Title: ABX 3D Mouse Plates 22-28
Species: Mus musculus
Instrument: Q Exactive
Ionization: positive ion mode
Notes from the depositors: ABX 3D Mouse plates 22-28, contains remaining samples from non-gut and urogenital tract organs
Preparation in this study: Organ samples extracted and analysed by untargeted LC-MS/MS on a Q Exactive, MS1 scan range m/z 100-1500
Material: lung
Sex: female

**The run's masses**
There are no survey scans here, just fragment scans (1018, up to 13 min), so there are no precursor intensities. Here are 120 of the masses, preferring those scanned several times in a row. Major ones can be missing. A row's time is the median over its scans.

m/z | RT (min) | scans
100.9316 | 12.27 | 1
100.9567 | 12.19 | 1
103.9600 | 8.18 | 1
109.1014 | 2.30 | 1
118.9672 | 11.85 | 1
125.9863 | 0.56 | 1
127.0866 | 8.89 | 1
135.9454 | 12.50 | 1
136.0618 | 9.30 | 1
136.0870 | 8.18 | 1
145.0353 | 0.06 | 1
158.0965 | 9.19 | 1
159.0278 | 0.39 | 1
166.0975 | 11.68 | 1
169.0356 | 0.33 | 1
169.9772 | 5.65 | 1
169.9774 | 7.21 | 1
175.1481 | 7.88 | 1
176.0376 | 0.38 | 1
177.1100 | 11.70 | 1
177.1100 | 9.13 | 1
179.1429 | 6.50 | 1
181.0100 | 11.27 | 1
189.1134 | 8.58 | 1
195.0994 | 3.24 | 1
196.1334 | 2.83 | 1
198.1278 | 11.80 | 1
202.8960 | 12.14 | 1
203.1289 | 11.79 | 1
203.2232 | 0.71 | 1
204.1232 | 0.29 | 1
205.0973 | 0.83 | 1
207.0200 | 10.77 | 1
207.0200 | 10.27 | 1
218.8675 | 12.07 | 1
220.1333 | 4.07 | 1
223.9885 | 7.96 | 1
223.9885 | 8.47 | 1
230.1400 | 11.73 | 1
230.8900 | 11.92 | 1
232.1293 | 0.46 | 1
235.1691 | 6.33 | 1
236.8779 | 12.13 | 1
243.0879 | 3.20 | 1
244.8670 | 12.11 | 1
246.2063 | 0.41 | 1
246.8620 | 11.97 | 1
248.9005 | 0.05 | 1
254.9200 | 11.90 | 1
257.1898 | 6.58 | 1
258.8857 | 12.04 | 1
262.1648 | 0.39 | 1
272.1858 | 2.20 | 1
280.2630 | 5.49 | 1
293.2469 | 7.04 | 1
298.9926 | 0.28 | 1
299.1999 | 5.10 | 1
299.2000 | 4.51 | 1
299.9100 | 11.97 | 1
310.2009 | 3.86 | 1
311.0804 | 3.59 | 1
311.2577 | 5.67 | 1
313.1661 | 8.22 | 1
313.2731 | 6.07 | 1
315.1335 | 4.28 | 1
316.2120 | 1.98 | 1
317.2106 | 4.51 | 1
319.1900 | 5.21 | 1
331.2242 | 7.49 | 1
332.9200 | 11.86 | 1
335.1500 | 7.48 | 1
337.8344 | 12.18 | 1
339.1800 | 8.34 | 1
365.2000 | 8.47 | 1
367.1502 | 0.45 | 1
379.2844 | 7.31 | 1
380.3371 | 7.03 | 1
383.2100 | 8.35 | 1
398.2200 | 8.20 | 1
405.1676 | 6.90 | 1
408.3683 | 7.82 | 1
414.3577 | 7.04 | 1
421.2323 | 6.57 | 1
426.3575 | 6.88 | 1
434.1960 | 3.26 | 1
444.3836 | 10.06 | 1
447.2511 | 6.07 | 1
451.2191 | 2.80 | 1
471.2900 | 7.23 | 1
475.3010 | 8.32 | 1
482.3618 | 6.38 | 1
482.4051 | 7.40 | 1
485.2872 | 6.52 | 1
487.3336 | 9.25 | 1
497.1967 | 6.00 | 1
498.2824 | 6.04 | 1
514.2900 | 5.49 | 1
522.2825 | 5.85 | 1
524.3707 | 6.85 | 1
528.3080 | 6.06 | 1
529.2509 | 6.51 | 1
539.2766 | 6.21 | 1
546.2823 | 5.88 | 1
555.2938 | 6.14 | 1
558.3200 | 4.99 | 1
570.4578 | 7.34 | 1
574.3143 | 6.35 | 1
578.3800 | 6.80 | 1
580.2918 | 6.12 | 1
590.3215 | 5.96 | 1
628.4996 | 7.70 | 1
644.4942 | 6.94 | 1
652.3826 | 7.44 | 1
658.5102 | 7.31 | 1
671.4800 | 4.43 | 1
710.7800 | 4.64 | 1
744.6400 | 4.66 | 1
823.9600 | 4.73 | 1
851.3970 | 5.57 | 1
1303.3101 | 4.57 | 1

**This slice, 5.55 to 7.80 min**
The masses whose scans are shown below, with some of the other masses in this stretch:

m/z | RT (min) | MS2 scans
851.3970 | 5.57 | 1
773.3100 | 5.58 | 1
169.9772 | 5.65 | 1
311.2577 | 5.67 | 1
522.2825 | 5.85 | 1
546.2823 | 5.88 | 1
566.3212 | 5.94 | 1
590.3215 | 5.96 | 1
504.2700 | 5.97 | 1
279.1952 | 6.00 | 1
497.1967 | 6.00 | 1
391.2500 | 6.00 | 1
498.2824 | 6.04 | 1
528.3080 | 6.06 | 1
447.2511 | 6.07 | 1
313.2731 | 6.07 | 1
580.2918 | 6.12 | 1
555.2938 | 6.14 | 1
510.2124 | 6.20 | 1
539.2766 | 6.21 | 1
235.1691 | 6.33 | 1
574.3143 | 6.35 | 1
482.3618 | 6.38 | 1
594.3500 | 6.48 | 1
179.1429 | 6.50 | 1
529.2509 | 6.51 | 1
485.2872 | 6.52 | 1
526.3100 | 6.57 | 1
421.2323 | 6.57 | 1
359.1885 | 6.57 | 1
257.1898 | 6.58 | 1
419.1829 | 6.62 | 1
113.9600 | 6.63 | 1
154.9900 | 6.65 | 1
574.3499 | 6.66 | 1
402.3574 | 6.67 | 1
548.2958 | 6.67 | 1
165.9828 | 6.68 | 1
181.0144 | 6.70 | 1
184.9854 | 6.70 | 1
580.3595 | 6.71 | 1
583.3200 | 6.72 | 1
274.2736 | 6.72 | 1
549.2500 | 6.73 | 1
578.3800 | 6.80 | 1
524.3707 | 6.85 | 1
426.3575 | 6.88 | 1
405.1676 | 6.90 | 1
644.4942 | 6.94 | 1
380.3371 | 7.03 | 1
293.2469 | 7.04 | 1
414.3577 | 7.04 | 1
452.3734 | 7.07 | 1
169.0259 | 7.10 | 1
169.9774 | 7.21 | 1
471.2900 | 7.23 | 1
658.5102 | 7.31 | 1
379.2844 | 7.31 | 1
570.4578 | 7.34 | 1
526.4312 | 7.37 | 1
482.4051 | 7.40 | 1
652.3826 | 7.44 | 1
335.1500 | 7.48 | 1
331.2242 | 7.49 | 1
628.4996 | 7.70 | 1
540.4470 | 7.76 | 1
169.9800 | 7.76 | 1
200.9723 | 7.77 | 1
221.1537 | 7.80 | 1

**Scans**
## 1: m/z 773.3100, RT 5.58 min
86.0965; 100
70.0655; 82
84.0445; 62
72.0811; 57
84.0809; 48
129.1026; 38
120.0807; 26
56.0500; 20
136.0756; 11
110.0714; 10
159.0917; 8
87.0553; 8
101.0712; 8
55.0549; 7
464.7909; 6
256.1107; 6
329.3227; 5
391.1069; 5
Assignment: By mass alone: 159.0917 C10H11N2+, 136.0756 C8H10NO+, 129.1026 C6H13N2O+, 120.0807 C8H10N+, 110.0714 C5H8N3+, 101.0712 C4H9N2O+, 87.0553 C3H7N2O+, 86.0965 C5H12N+, 84.0809 C5H10N+, 84.0445 C4H6NO+, 72.0811 C4H10N+, 70.0655 C4H8N+, 56.0500 C3H6N+, 55.0549 C4H7+. Possible markers: 120.0807 (phenylalanine immonium), 86.0965 (leucine or isoleucine immonium), 84.0809 (lysine or pipecolate immonium). Formula: undetermined. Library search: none.

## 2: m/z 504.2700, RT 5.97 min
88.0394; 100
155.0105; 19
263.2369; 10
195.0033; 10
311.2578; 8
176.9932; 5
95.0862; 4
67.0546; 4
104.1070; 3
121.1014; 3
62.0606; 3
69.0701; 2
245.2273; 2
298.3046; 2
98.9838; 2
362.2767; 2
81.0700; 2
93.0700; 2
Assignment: By mass alone: 88.0394 C3H6NO2+. Ranked ion formulas (unconfirmed): C22H44NNaO8P+, score 0.50. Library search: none.

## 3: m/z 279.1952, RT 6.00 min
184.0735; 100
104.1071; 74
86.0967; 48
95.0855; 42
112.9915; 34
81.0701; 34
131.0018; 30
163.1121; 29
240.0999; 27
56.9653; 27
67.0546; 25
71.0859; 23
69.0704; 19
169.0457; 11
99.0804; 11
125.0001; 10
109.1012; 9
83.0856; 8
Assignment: By mass alone: 163.1121 C11H15O+, 109.1012 C8H13+, 104.1071 C5H14NO+, 99.0804 C6H11O+, 95.0855 C7H11+, 86.0967 C5H12N+, 83.0856 C6H11+, 81.0701 C6H9+, 71.0859 C5H11+, 69.0704 C5H9+, 67.0546 C5H7+. Possible markers: 104.1071 (choline). Formula: undetermined. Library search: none.

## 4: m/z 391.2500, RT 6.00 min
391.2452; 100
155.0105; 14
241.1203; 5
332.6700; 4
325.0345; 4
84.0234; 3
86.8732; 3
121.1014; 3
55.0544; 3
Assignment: By mass alone: 121.1014 C9H13+, 55.0544 C4H7+. Formula: undetermined. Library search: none.

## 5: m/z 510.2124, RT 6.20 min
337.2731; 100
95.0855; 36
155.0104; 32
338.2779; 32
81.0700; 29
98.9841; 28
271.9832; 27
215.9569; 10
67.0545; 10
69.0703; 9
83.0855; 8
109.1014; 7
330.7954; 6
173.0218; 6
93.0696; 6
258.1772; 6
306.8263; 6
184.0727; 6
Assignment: By mass alone: 109.1014 C8H13+, 95.0855 C7H11+, 93.0696 C7H9+, 83.0855 C6H11+, 81.0700 C6H9+, 69.0703 C5H9+, 67.0545 C5H7+. Formula: undetermined. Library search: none.

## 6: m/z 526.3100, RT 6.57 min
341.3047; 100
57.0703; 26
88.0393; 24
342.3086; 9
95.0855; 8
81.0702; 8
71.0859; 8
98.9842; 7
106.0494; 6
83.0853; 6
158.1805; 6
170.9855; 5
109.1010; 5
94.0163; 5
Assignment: By mass alone: 106.0494 C3H8NO3+, 95.0855 C7H11+, 88.0393 C3H6NO2+, 83.0853 C6H11+, 81.0702 C6H9+, 71.0859 C5H11+, 57.0703 C4H9+. Formula: undetermined. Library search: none.

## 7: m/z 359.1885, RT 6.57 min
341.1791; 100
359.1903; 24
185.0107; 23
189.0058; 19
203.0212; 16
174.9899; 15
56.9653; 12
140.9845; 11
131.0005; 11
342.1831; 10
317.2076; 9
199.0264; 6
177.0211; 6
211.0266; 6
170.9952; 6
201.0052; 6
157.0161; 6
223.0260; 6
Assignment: Reads as metal adduct ion. (p = 0.57)

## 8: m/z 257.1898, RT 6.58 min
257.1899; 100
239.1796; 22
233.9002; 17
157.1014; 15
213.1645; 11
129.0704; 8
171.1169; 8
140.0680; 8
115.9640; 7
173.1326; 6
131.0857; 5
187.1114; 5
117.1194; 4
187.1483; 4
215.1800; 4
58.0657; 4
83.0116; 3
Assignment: Tentatively the lipid FA 18:5 (C18H26O2, [M+H-H2O]+). (p = 0.53).
Fragment ions:
  257.1899 C18H25O+ (precursor)
  239.1796 C18H23+ loss of H2O
  215.1800 C16H23+ loss of C2H2O
  213.1645 C16H21+ loss of C2H4O
  187.1483 C14H19+ loss of C4H6O
  187.1114 C13H15O+ loss of C5H10
  173.1326 C13H17+ loss of C5H8O
  171.1169 C13H15+ loss of C5H10O
  157.1014 C12H13+
  131.0857 C10H11+
  129.0704 C10H9+

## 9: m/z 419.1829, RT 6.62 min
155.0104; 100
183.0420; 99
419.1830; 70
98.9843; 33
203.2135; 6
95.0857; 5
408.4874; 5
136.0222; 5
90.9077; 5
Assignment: Tentative composition C24H28NaO5+. Another ion of the same compound would help confirm this. (p = 0.77).
Fragment ions:
  419.1830 C24H28NaO5+ (precursor)
  183.0420 C10H8NaO2+
  95.0857 C7H11+

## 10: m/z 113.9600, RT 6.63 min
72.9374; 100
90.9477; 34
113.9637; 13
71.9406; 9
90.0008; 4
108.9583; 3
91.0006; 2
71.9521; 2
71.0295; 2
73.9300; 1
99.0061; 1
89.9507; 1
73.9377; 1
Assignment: Reads as inorganic or metal-containing ion. (p = 0.80)

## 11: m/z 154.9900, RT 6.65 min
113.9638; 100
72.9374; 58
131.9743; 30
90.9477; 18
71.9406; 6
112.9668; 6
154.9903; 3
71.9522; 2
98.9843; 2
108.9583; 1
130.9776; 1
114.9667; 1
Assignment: Reads as inorganic or metal-containing ion. (p = 0.80)

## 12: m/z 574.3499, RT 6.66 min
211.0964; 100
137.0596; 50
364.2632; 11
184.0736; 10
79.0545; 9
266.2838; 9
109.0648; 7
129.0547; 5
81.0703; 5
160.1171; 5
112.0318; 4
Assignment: By mass alone: 129.0547 C6H9O3+, 109.0648 C7H9O+, 79.0545 C6H7+. Ranked ion formulas (unconfirmed): C31H48N3O7+, score 0.08. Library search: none.

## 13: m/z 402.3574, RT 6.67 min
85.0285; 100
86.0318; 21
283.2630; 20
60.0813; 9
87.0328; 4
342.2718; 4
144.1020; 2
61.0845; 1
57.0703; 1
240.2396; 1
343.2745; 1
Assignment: Tentative composition C23H48NO4+. (p = 0.63).
Fragment ions:
  283.2630 C18H35O2+
  85.0285 C4H5O2+
  60.0813 C3H10N+

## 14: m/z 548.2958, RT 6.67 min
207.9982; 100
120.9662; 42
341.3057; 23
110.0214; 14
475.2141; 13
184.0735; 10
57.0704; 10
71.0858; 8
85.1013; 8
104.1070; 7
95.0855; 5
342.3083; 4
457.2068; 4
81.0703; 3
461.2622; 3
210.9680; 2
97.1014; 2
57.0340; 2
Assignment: Likely the lipid LPS 18:0 (C24H48NO9P, [M+Na]+). (p = 0.77).
Fragment ions:
  341.3057 C21H41O3+
  207.9982 C3H8NNaO6P+
  110.0214 C3H5NNaO2+
  104.1070 C5H14NO+
  95.0855 C7H11+
  85.1013 C6H13+
  71.0858 C5H11+
  57.0704 C4H9+

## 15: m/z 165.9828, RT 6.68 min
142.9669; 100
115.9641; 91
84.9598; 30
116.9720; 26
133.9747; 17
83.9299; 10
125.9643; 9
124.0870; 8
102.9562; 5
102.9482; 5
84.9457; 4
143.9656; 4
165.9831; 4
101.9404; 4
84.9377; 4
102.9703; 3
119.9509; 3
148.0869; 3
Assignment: Reads as inorganic or metal-containing ion. (p = 0.80)

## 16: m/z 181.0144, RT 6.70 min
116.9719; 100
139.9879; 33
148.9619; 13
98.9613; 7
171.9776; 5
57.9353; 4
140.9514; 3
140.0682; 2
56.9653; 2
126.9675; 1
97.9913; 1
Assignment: Reads as inorganic or metal-containing ion. (p = 0.80)

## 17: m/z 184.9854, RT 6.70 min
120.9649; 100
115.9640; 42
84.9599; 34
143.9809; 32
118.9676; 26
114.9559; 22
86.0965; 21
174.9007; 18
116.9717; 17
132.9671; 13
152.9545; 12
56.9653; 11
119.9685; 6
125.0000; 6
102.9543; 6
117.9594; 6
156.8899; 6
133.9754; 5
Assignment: Reads as inorganic or metal-containing ion. (p = 0.80)

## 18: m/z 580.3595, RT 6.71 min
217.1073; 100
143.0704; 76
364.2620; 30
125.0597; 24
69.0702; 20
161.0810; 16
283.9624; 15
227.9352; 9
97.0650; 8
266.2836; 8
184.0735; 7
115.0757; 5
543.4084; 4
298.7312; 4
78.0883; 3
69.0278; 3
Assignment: Tentative composition C28H55NO9P+.
Fragment ions:
  364.2620 C18H39NO4P+
  266.2836 C18H36N+
  217.1073 C10H17O5+
  184.0735 C5H15NO4P+
  161.0810 C7H13O4+
  143.0704 C7H11O3+
  125.0597 C7H9O2+
  115.0757 C6H11O2+
  97.0650 C6H9O+
  69.0702 C5H9+

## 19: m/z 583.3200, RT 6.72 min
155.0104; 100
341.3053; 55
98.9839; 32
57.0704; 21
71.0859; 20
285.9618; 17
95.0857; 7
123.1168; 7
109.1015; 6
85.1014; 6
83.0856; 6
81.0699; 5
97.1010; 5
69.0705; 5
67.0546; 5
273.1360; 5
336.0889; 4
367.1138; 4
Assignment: By mass alone: 123.1168 C9H15+, 109.1015 C8H13+, 97.1010 C7H13+, 95.0857 C7H11+, 85.1014 C6H13+, 83.0856 C6H11+, 81.0699 C6H9+, 71.0859 C5H11+, 57.0704 C4H9+. Formula: undetermined. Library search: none.

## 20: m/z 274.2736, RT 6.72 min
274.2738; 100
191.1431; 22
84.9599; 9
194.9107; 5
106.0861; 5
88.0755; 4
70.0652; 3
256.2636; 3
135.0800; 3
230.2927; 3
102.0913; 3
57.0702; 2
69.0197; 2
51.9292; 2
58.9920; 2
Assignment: The ion is C16H36NO2+.

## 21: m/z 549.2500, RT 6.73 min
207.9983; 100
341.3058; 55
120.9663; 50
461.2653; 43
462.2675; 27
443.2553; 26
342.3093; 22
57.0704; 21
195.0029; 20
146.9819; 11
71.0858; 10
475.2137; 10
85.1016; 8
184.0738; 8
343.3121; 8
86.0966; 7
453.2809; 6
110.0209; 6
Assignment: By mass alone: 86.0966 C5H12N+, 85.1016 C6H13+, 71.0858 C5H11+, 57.0704 C4H9+. Formula: undetermined. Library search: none.

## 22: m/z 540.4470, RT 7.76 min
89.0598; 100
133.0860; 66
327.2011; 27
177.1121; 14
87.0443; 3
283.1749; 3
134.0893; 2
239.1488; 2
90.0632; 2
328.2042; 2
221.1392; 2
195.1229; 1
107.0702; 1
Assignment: [M+NH4]+ of C28H58O8; a weak lead is CCCCCCCCCCCCCCOCCOCCOCCOCCOCCOCCOCCO or something close to it. (p = 0.61).
Fragment ions:
  327.2011 C14H31O8+

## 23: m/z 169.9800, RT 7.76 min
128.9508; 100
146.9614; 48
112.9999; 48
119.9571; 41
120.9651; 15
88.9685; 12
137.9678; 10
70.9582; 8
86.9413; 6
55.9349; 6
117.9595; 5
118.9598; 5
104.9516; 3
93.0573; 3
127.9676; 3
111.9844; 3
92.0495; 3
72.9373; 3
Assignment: Reads as inorganic or metal-containing ion. (p = 0.80)

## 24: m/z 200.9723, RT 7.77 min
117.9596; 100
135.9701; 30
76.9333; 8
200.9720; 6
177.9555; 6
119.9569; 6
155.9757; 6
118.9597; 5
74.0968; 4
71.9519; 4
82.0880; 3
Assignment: Reads as inorganic or metal-containing ion. (p = 0.80)

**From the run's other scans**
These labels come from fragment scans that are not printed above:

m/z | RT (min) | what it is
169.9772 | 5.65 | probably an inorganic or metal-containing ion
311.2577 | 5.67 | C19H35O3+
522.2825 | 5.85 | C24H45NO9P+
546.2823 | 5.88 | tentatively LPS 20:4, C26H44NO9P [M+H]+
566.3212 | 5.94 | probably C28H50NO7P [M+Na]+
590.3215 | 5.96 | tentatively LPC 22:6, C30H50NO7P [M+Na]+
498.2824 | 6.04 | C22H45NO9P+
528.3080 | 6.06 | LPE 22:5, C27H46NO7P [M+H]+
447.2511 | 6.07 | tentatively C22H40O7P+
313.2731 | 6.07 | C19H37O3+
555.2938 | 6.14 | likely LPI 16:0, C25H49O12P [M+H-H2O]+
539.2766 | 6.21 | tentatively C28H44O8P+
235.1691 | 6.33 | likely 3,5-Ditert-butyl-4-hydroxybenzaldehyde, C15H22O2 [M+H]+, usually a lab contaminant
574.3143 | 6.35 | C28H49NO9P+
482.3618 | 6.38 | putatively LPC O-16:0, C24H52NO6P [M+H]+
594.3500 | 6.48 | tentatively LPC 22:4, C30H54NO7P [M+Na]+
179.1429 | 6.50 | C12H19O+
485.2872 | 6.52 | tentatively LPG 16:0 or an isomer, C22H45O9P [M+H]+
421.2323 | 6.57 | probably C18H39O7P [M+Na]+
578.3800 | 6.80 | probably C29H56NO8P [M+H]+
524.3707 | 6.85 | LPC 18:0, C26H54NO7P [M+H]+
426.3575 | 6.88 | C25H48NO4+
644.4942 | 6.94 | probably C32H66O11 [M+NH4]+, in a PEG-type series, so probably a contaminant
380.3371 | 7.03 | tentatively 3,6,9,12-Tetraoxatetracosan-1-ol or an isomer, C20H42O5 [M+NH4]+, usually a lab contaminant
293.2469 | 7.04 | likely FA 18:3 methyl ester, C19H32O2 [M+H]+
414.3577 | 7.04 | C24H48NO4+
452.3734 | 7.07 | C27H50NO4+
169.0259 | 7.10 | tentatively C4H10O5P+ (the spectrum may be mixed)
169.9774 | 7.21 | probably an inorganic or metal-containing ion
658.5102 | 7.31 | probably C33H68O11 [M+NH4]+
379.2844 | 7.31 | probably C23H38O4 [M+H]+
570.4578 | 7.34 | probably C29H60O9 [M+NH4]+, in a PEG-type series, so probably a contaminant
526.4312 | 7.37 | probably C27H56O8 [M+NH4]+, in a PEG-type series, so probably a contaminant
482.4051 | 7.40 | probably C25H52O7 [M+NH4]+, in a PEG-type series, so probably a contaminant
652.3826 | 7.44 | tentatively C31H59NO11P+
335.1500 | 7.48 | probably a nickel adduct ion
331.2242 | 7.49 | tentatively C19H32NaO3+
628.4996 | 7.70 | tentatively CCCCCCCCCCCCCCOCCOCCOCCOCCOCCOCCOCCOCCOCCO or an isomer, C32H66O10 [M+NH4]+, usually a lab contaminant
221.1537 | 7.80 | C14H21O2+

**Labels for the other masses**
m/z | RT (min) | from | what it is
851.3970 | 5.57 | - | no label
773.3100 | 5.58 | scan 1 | no label
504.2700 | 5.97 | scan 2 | no label
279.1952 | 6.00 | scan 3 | no label
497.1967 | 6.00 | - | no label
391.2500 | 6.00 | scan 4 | no label
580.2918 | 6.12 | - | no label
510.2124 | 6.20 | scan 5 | no label
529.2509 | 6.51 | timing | probably [M+2Na-H]+ of the molecule that gives 485.2872 (tentatively LPG 16:0 or an isomer)
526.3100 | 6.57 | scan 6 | no label
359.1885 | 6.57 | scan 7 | probably a metal adduct ion
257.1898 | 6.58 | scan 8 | tentatively FA 18:5, C18H26O2 [M+H-H2O]+
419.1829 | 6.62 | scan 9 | tentatively C24H28NaO5+
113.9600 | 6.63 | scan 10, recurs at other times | probably an inorganic or metal-containing ion (perhaps background, or a peak's tail)
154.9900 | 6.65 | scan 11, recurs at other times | probably an inorganic or metal-containing ion (perhaps background, or a peak's tail)
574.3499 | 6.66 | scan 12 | no label
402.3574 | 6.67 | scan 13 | tentatively C23H48NO4+
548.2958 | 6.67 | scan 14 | likely LPS 18:0, C24H48NO9P [M+Na]+
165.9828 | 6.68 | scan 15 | probably an inorganic or metal-containing ion
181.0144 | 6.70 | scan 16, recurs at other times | probably an inorganic or metal-containing ion (perhaps background, or a peak's tail)
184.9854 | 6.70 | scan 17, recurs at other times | probably an inorganic or metal-containing ion (perhaps background, or a peak's tail)
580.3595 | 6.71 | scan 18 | tentatively C28H55NO9P+
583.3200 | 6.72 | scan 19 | no label
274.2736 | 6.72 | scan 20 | probably C16H36NO2+
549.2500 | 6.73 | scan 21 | no label
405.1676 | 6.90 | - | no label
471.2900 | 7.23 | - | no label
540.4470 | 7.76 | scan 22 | tentatively CCCCCCCCCCCCCCOCCOCCOCCOCCOCCOCCOCCO or an isomer, C28H58O8 [M+NH4]+, usually a lab contaminant
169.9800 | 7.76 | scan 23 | probably an inorganic or metal-containing ion
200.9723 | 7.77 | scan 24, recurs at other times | probably an inorganic or metal-containing ion (perhaps background, or a peak's tail)

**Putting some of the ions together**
- At 6.52 min, 2 masses probably come from one molecule, tentatively LPG 16:0 or an isomer (C22H45O9P): 485.2872 [M+H]+ and 529.2509 [M+2Na-H]+.